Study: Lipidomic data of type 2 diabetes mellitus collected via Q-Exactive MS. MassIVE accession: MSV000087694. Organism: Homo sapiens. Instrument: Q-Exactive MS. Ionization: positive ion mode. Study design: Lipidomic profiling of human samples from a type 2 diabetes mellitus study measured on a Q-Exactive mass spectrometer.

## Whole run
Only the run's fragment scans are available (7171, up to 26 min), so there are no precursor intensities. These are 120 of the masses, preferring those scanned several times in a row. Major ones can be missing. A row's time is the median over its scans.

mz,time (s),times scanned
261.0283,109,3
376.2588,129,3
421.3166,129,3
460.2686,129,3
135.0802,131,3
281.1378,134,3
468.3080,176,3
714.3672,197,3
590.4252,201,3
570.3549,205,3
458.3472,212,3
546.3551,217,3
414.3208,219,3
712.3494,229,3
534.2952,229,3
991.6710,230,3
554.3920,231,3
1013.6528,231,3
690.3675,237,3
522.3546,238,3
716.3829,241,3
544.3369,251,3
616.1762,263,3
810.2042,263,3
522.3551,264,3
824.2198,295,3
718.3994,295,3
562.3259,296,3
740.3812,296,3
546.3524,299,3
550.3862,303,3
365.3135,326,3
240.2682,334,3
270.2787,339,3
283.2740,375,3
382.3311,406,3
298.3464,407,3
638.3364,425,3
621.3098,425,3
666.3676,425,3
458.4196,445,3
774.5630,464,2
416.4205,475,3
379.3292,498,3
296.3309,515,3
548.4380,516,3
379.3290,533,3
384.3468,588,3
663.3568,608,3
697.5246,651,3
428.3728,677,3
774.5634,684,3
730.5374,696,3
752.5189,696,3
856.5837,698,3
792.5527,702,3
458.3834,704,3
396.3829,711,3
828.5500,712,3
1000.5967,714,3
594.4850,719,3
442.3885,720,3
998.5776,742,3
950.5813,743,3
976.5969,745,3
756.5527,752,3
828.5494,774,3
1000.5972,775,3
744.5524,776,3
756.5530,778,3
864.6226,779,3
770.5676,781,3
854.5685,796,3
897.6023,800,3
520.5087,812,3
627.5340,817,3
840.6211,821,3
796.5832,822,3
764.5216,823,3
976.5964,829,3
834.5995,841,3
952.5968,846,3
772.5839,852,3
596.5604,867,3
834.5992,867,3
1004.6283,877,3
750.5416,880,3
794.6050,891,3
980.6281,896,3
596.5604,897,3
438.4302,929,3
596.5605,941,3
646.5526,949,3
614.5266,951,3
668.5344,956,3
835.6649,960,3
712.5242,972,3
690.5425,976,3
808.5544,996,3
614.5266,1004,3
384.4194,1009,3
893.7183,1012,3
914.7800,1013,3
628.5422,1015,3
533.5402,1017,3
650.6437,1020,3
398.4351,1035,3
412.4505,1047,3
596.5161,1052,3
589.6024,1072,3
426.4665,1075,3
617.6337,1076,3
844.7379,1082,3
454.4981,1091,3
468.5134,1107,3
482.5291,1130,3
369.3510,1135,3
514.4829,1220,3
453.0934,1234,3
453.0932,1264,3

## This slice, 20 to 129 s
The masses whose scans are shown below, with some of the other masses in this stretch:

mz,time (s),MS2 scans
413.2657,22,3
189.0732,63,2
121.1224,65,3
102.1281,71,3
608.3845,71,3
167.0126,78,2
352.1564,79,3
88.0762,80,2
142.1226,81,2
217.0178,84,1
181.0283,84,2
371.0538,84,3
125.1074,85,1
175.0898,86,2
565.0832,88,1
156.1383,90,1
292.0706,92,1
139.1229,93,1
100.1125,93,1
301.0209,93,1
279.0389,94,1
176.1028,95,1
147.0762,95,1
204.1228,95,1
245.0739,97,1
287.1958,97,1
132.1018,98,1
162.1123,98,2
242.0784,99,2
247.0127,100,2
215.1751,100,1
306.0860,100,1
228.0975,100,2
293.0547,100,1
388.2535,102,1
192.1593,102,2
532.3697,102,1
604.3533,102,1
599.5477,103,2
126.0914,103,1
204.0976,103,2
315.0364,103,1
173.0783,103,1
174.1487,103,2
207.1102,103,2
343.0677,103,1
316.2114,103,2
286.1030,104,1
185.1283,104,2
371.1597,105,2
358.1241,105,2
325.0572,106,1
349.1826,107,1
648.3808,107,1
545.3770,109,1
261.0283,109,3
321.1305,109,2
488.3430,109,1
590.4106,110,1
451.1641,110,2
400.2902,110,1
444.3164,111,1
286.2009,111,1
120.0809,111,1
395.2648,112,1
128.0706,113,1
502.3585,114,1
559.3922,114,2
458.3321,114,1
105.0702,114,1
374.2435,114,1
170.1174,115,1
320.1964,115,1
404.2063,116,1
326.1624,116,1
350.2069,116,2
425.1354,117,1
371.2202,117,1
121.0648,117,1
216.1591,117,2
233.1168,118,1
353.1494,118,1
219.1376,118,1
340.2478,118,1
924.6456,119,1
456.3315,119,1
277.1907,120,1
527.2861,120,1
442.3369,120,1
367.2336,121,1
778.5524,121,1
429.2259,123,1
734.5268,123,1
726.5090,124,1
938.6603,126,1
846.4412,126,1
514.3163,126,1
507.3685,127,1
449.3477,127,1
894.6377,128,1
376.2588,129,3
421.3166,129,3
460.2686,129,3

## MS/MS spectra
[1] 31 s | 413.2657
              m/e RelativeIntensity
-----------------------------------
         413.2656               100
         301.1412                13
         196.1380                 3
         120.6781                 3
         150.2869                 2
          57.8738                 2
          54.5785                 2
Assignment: [M+Na]+ of C24H38O4; a weak lead is Dioctyl Phthalate, CCCCCCCCOC(=O)c1ccccc1C(=O)OCCCCCCCC or something close to it. Class: Benzene and substituted derivatives. This scan alone may not settle the call.
Peaks:
- 301.1412: C16H22NaO4+ loss of C8H16
- 413.2656: precursor

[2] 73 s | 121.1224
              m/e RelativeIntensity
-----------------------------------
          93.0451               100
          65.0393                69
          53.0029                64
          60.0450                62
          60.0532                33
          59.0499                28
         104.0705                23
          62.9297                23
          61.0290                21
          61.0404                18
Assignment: Unknown.

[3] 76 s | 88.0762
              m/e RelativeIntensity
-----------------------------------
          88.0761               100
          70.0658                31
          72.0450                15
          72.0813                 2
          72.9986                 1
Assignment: Ion C4H10NO+, likely [M+H]+ of C4H9NO; structure open.
Peaks:
- 70.0658: C4H8N+ loss of H2O
- 72.0450: C3H6NO+ loss of CH4
- 88.0761: precursor

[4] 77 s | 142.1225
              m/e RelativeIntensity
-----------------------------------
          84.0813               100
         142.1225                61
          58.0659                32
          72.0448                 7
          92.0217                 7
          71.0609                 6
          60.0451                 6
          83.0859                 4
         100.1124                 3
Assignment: Ion C8H16NO+, likely [M+H]+ of C8H15NO; structure open.
Peaks:
- 58.0659: C3H8N+ loss of C5H8O
- 60.0451: C2H6NO+ loss of C6H10
- 72.0448: C3H6NO+ loss of C5H10
- 84.0813: C5H10N+ loss of C3H6O
- 142.1225: precursor

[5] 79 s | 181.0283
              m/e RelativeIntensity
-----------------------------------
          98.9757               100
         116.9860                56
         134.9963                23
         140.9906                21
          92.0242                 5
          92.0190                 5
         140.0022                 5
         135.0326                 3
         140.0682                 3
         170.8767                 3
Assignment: Probably not a sample metabolite as such: calcium adduct ion, CaC6H9N2O2+.

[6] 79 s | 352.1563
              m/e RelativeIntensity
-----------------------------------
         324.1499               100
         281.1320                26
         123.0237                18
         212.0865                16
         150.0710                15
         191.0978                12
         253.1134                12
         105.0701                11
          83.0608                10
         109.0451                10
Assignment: Fragments with one fitting formula: 105.0701 C8H9+, 83.0608 C4H7N2+.

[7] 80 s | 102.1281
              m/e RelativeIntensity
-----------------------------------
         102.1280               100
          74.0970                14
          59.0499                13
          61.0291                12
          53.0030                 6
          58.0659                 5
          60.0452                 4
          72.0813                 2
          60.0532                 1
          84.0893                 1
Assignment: Best ion formula, uncertain: C6H16N+.

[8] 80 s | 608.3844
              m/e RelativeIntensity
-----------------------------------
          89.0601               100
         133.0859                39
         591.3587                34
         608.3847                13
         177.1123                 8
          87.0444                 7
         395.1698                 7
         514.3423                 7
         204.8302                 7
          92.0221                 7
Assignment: Likely HO-PEG13-OH, OCCOCCOCCOCCOCCOCCOCCOCCOCCOCCOCCOCCOCCO or a close isomer (C26H54O14, [M+NH4]+). Class: Organooxygen compounds.
Chance of each structure for C26H54O14 [M+NH4]+:
- HO-PEG13-OH, OCCOCCOCCOCCOCCOCCOCCOCCOCCOCCOCCOCCOCCO: 38%
- none of these: 62%
Peaks:
- 87.0444: C4H7O2+
- 89.0601: C4H9O2+
- 133.0859: C6H13O3+
- 177.1123: C8H17O4+
- 591.3587: C26H55O14+ loss of NH3
- 608.3847: precursor

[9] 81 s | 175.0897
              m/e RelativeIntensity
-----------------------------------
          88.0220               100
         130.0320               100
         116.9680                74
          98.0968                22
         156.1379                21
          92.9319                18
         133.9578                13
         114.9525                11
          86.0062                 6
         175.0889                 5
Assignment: Ion C7H15N2OS+, likely [M+H]+ of C7H14N2OS; structure open.
Chance of each structure for C7H14N2OS [M+H]+:
- N,N-dimethylmorpholine-4-carbothioamide, CN(C)C(=S)N1CCOCC1: 29%
- none of these: 71%
Peaks:
- 86.0062: C3H4NS+ loss of C4H11NO
- 88.0220: C3H6NS+ loss of C4H9NO
- 98.0968: C6H12N+ loss of CH3NOS
- 130.0320: C5H8NOS+ loss of C2H7N
- 175.0889: precursor

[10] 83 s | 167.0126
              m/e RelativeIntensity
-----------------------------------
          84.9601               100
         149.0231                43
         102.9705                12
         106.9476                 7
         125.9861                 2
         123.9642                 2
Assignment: Reads as inorganic or metal-containing ion.

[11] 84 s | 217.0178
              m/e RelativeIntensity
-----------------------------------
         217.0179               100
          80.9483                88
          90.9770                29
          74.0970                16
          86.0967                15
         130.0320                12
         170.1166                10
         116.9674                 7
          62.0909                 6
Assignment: Reads as inorganic or metal-containing ion. This scan alone may not settle the call.

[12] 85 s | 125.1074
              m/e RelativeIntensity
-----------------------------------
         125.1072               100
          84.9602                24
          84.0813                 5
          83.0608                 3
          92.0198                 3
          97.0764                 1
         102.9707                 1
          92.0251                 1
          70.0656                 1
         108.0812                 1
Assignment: Best ion formula, uncertain: C7H13N2+.

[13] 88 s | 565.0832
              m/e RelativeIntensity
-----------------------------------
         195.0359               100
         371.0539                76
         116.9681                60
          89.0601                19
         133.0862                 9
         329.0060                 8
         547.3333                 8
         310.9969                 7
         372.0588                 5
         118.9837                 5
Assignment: Fragments with one fitting formula: 133.0862 C6H13O3+, 89.0601 C4H9O2+. Commonly read as 89.0601 (polyethylene glycol unit), though other structures fit.

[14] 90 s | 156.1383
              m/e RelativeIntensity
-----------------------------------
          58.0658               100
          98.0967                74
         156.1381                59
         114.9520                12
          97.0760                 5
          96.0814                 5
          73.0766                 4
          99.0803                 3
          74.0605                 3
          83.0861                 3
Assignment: Tentatively Triacetonamine, CC1(C)CC(=O)CC(C)(C)N1 (C9H17NO, [M+H]+).
Chance of each structure for C9H17NO [M+H]+:
- Triacetonamine, CC1(C)CC(=O)CC(C)(C)N1: 66%
- none of these: 34%
Peaks:
- 58.0658: C3H8N+ loss of C6H10O
- 96.0814: C6H10N+ loss of C3H8O
- 98.0967: C6H12N+ loss of C3H6O
- 156.1381: precursor

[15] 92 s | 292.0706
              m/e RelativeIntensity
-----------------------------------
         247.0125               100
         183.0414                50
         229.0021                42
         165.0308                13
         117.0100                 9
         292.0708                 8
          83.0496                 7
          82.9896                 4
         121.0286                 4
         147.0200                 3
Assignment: Probably not a sample metabolite as such: calcium adduct ion, CaC9H18NO7+.

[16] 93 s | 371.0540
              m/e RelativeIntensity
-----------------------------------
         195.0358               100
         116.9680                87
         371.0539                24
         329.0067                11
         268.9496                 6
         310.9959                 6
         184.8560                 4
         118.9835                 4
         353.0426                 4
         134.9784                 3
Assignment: Reads as metal adduct ion.

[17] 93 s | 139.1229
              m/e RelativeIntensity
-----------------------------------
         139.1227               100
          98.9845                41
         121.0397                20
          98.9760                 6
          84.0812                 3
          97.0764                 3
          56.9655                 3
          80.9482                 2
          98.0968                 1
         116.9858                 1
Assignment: Best ion formula, uncertain: C8H15N2+. This scan alone may not settle the call.

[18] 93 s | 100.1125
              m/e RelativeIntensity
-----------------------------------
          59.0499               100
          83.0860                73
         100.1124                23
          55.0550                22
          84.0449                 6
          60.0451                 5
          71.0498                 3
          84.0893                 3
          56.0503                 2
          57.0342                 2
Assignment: Ion formula C6H14N+; adduct and structure open.

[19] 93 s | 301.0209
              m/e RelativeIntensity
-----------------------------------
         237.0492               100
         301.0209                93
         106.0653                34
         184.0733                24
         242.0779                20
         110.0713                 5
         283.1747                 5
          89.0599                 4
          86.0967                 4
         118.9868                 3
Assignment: Ion formula C8H16KNaO6P+; adduct and structure open. Another ion of the same compound would help confirm this.

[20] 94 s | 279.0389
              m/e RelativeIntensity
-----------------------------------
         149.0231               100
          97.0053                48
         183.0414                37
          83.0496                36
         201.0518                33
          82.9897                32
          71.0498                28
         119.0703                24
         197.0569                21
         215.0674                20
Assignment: Ion formula C8H17KO6P+; adduct and structure open. Another ion of the same compound would help confirm this.
Peaks:
- 71.0498: C4H7O+
- 83.0496: C5H7O+
- 119.0703: C5H11O3+ loss of C3H6KO3P
- 215.0674: C6H16O6P+ loss of C2HK

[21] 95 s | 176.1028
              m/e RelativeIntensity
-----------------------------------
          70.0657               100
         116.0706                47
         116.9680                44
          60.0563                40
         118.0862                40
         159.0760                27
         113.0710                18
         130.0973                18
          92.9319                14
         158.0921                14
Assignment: Ion C6H14N3O3+, likely [M+H]+ of C6H13N3O3; structure open.
Chance of each structure for C6H13N3O3 [M+H]+:
- Citrulline, NC(=O)NCCCC(N)C(=O)O: 34%
- 5-Guanidino-2-hydroxypentanoic acid, N=C(N)NCCCC(O)C(=O)O: 6%
- none of these: 60%
Peaks:
- 70.0657: C4H8N+ loss of C2H6N2O3
- 113.0710: C5H9N2O+ loss of CH5NO2
- 116.0706: C5H10NO2+ loss of CH4N2O
- 118.0862: C5H12NO2+ loss of CH2N2O
- 130.0973: C5H12N3O+ loss of CH2O2
- 158.0921: C6H12N3O2+ loss of H2O
- 159.0760: C6H11N2O3+ loss of NH3

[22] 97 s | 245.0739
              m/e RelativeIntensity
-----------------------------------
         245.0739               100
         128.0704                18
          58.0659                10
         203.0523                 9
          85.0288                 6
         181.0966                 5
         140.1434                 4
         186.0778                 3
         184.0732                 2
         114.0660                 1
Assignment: Ion C7H14N2NaO6+, likely [M+Na]+ of C7H14N2O6; structure open. Another ion of the same compound would help confirm this.
Peaks:
- 58.0659: C3H8N+ loss of C4H6NNaO6
- 85.0288: C4H5O2+ loss of C3H9N2NaO4
- 128.0704: C6H10NO2+ loss of CH4NNaO4
- 203.0523: C6H12NaO6+ loss of CH2N2
- 245.0739: precursor

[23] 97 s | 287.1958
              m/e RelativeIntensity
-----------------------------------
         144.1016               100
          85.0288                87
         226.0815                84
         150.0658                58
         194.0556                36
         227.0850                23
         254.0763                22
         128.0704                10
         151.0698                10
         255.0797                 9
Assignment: The ion at 144.1016 would be the monomer if this is a proton-bound dimer. Fragments with one fitting formula: 128.0704 C6H10NO2+, 85.0288 C4H5O2+.

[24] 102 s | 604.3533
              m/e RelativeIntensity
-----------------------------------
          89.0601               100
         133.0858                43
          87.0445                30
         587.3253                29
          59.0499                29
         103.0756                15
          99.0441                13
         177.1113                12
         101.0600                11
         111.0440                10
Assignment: Ion C26H54NO14+, likely [M+NH4]+ of C26H50O14; structure open.
Chance of each structure for C26H50O14 [M+NH4]+:
- OCCOCCOCCOCCOCCOC1COC2C(OCCOCCOCCOCCOCCO)COC12 (in silico): 11%
- OCCOCCOCCOCCOCCOCCOC1COC2C(OCCOCCOCCOCCO)COC12 (in silico): 4%
- none of these: 85%
Peaks:
- 59.0499: C3H7O+
- 87.0445: C4H7O2+
- 89.0601: C4H9O2+
- 99.0441: C5H7O2+
- 101.0600: C5H9O2+
- 103.0756: C5H11O2+
- 111.0440: C6H7O2+
- 133.0858: C6H13O3+

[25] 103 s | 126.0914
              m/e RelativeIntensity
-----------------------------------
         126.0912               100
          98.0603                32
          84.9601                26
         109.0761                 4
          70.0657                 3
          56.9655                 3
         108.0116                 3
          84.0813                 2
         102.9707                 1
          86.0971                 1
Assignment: Ion formula C7H12NO+; adduct and structure open. Possibly formed in the source.
Peaks:
- 70.0657: C4H8N+ loss of C3H4O
- 84.0813: C5H10N+ loss of C2H2O
- 98.0603: C5H8NO+ loss of C2H4
- 126.0912: precursor

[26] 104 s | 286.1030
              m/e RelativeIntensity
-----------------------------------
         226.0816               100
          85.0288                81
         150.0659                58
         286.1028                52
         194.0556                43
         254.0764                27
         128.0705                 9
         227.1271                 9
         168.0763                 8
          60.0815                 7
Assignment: Best ion formula, uncertain: C11H16N3O6+.
Peaks:
- 60.0815: C3H10N+
- 85.0288: C4H5O2+
- 128.0705: C6H10NO2+ loss of C5H6N2O4
- 150.0659: C7H8N3O+ loss of C4H8O5
- 168.0763: C7H10N3O2+ loss of C4H6O4
- 194.0556: C8H8N3O3+ loss of C3H8O3
- 286.1028: precursor

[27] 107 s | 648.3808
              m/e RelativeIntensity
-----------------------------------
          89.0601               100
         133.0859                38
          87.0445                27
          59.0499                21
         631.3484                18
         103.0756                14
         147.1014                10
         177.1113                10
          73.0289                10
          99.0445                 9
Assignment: Fragments with one fitting formula: 147.1014 C7H15O3+, 133.0859 C6H13O3+, 103.0756 C5H11O2+, 99.0445 C5H7O2+, 89.0601 C4H9O2+, 87.0445 C4H7O2+, 73.0289 C3H5O2+. Commonly read as 133.0859 (polyethylene glycol unit), 89.0601 (polyethylene glycol unit), though other structures fit.

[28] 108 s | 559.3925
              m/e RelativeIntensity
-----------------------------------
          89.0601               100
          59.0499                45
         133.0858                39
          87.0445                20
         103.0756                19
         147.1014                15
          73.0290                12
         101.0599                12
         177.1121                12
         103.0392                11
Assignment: Fragments with one fitting formula: 147.1014 C7H15O3+, 133.0858 C6H13O3+, 103.0756 C5H11O2+, 103.0392 C4H7O3+, 101.0599 C5H9O2+, 89.0601 C4H9O2+, 87.0445 C4H7O2+, 73.0290 C3H5O2+. Commonly read as 133.0858 (polyethylene glycol unit), 89.0601 (polyethylene glycol unit), though other structures fit.

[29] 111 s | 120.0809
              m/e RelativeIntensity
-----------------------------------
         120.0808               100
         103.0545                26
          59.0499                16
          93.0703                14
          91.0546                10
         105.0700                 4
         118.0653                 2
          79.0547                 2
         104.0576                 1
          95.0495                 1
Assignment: Ion formula C8H10N+; adduct and structure open. Possibly formed in the source.
Peaks:
- 79.0547: C6H7+ loss of C2H3N
- 91.0546: C7H7+ loss of CH3N
- 93.0703: C7H9+ loss of HCN
- 103.0545: C8H7+ loss of NH3
- 120.0808: precursor

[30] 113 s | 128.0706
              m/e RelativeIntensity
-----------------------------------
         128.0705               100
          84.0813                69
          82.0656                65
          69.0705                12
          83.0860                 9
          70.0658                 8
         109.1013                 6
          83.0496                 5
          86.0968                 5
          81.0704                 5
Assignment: Ion formula C6H10NO2+; adduct and structure open.
Peaks:
- 69.0705: C5H9+ loss of CHNO2
- 70.0658: C4H8N+ loss of C2H2O2
- 82.0656: C5H8N+ loss of CH2O2
- 83.0496: C5H7O+ loss of CH3NO
- 84.0813: C5H10N+ loss of CO2
- 128.0705: precursor

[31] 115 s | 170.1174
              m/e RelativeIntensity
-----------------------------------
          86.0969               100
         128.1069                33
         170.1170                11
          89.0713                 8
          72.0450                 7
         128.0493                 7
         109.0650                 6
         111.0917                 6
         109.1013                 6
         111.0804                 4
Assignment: Ion formula C9H16NO2+; adduct and structure open. Possibly formed in the source.
Peaks:
- 72.0450: C3H6NO+ loss of C6H10O
- 86.0969: C5H12N+ loss of C4H4O2
- 109.0650: C7H9O+ loss of C2H7NO
- 109.1013: C8H13+ loss of CH3NO2
- 111.0804: C7H11O+ loss of C2H5NO
- 128.1069: C7H14NO+ loss of C2H2O
- 170.1170: precursor

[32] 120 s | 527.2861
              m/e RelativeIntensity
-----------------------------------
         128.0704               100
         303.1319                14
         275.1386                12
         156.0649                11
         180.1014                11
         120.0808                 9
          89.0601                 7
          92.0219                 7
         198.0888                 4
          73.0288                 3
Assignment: Fragments with one fitting formula: 128.0704 C6H10NO2+, 120.0808 C8H10N+, 89.0601 C4H9O2+.

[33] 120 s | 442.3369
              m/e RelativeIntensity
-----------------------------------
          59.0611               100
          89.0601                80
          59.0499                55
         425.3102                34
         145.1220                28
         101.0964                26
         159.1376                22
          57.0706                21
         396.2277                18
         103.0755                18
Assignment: Ion C21H48NO8+, likely [M+NH4]+ of C21H44O8; structure open. Class: Organooxygen compounds.
Chance of each structure for C21H44O8 [M+NH4]+:
- CCCCOCCOCCOCCOCCOCCOCCOCCOCCC (in silico): 7%
- CCCCOCCOCCOCCOCCOCCOCCOCCOC(C)C: 5%
- none of these: 88%
Peaks:
- 57.0706: C4H9+
- 59.0499: C3H7O+
- 89.0601: C4H9O2+
- 101.0964: C6H13O+
- 103.0755: C5H11O2+
- 145.1220: C8H17O2+
- 159.1376: C9H19O2+

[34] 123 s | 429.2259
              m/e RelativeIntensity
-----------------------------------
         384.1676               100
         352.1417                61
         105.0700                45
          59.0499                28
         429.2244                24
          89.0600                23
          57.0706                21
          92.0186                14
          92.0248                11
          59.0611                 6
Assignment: Fragments with one fitting formula: 105.0700 C8H9+, 92.0248 C4H2N3+, 89.0600 C4H9O2+. Commonly read as 89.0600 (polyethylene glycol unit), though other structures fit.

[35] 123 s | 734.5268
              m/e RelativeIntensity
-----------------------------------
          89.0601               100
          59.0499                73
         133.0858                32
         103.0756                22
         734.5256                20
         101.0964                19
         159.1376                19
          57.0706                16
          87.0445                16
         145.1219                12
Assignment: Ion C35H76NO14+, likely [M+NH4]+ of C35H72O14; structure open. Class: Organooxygen compounds.
Peaks:
- 57.0706: C4H9+
- 59.0499: C3H7O+
- 87.0445: C4H7O2+
- 89.0601: C4H9O2+
- 101.0964: C6H13O+
- 103.0756: C5H11O2+
- 133.0858: C6H13O3+
- 145.1219: C8H17O2+
- 159.1376: C9H19O2+
- 734.5256: precursor

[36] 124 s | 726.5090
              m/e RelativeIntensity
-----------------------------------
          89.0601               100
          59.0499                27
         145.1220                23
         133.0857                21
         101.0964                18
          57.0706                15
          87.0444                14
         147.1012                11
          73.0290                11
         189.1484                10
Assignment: Fragments with one fitting formula: 133.0857 C6H13O3+, 101.0964 C6H13O+, 89.0601 C4H9O2+, 87.0444 C4H7O2+, 73.0290 C3H5O2+. Commonly read as 133.0857 (polyethylene glycol unit), 89.0601 (polyethylene glycol unit), though other structures fit.

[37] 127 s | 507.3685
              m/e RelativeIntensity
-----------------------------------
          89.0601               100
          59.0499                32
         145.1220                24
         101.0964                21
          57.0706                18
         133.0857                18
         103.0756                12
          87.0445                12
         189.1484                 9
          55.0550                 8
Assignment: Fragments with one fitting formula: 133.0857 C6H13O3+, 103.0756 C5H11O2+, 101.0964 C6H13O+, 89.0601 C4H9O2+, 87.0445 C4H7O2+. Commonly read as 133.0857 (polyethylene glycol unit), 89.0601 (polyethylene glycol unit), though other structures fit.

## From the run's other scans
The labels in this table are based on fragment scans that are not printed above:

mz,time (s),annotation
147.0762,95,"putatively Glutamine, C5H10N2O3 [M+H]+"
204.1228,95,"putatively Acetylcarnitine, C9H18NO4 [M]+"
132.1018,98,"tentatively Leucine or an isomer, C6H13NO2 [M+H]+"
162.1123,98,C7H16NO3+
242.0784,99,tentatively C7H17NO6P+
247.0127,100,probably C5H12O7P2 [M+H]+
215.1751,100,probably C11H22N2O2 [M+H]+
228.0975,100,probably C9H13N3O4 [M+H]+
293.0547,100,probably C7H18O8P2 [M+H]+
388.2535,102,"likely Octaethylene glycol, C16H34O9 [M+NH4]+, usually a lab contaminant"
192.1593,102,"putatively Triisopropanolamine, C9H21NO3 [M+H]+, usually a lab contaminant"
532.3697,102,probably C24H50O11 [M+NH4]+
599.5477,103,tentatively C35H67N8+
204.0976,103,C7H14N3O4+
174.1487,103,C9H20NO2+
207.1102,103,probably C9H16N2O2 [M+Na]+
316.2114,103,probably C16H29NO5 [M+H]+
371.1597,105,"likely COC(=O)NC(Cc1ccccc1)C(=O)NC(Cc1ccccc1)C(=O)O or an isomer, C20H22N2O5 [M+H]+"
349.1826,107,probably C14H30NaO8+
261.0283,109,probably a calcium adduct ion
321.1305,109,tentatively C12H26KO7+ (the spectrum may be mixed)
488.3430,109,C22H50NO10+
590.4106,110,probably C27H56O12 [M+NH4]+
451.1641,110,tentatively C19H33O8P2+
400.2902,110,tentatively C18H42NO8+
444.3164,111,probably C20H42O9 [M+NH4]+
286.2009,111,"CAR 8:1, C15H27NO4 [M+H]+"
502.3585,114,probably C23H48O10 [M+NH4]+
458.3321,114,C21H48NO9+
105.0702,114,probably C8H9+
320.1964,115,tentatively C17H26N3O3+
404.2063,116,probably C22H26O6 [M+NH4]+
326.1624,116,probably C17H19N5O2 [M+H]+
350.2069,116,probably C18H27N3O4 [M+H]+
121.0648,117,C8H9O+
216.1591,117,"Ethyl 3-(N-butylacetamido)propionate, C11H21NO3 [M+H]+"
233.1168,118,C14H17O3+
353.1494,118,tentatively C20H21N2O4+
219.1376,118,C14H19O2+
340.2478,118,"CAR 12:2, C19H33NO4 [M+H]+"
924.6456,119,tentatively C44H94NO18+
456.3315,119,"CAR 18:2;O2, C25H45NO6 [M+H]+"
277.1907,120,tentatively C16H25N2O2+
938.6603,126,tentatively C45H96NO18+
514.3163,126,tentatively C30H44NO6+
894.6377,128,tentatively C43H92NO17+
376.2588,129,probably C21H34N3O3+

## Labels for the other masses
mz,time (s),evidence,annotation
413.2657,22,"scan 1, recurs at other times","tentatively Dioctyl Phthalate or an isomer, C24H38O4 [M+Na]+, usually a lab contaminant (perhaps background, or a peak's tail)"
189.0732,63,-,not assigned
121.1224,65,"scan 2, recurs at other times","not assigned (perhaps background, or a peak's tail)"
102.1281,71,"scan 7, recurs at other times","tentatively C6H16N+ (perhaps background, or a peak's tail)"
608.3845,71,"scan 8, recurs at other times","likely HO-PEG13-OH or an isomer, C26H54O14 [M+NH4]+, usually a lab contaminant (perhaps background, or a peak's tail)"
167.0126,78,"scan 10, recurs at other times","probably an inorganic or metal-containing ion (perhaps background, or a peak's tail)"
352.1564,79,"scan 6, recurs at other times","not assigned (perhaps background, or a peak's tail)"
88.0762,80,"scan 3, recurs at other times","probably C4H9NO [M+H]+ (perhaps background, or a peak's tail)"
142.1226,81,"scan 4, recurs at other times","probably C8H15NO [M+H]+ (perhaps background, or a peak's tail)"
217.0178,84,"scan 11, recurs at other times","probably an inorganic or metal-containing ion (perhaps background, or a peak's tail)"
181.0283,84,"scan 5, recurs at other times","probably a calcium adduct ion (perhaps background, or a peak's tail)"
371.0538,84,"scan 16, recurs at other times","probably a metal adduct ion (perhaps background, or a peak's tail)"
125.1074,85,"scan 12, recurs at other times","tentatively C7H13N2+ (perhaps background, or a peak's tail)"
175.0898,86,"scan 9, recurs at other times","probably C7H14N2OS [M+H]+ (perhaps background, or a peak's tail)"
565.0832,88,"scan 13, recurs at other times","not assigned (perhaps background, or a peak's tail)"
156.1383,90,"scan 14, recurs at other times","tentatively Triacetonamine, C9H17NO [M+H]+, usually a lab contaminant (perhaps background, or a peak's tail)"
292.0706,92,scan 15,probably a calcium adduct ion
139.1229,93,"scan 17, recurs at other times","tentatively C8H15N2+ (perhaps background, or a peak's tail)"
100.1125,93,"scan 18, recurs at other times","probably C6H14N+ (perhaps background, or a peak's tail)"
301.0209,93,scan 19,probably C8H16KNaO6P+
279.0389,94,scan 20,probably C8H17KO6P+
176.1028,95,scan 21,probably C6H13N3O3 [M+H]+
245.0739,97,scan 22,probably C7H14N2O6 [M+Na]+
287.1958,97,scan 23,not assigned
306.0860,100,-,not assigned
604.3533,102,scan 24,probably C26H50O14 [M+NH4]+
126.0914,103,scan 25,C7H12NO+
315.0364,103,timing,probably [M+Na]+ of the molecule that gives 293.0547 (C7H18O8P2)
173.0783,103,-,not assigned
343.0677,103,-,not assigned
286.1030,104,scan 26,tentatively C11H16N3O6+
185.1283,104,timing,probably [M+H]+ of the molecule that gives 207.1102 (C9H16N2O2)
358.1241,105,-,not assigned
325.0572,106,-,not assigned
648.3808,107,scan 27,not assigned
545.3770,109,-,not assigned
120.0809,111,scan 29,C8H10N+
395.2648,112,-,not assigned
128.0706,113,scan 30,C6H10NO2+
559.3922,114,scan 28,not assigned
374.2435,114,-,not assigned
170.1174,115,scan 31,C9H16NO2+
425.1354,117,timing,probably [M+K]+ of the molecule that gives 404.2063 (C22H26O6)
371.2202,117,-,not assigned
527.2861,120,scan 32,not assigned
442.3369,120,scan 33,probably C21H44O8 [M+NH4]+
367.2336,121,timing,probably [M+NH4]+ of the molecule that gives 350.2069 (C18H27N3O4)
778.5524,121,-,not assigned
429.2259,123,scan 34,not assigned
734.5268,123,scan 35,probably C35H72O14 [M+NH4]+
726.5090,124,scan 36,not assigned
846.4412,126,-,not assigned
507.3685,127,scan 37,not assigned
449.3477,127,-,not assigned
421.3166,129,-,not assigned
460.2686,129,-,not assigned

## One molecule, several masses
- At 100 s, 2 masses probably come from one molecule, C7H18O8P2: 293.0547 [M+H]+ and 315.0364 [M+Na]+.
- At 103 s, 2 masses probably come from one molecule, C9H16N2O2: 207.1102 [M+Na]+ and 185.1283 [M+H]+.
- At 116 s, 2 masses probably come from one molecule, C22H26O6: 404.2063 [M+NH4]+ and 425.1354 [M+K]+.
- At 116 s, 2 masses probably come from one molecule, C18H27N3O4: 350.2069 [M+H]+ and 367.2336 [M+NH4]+.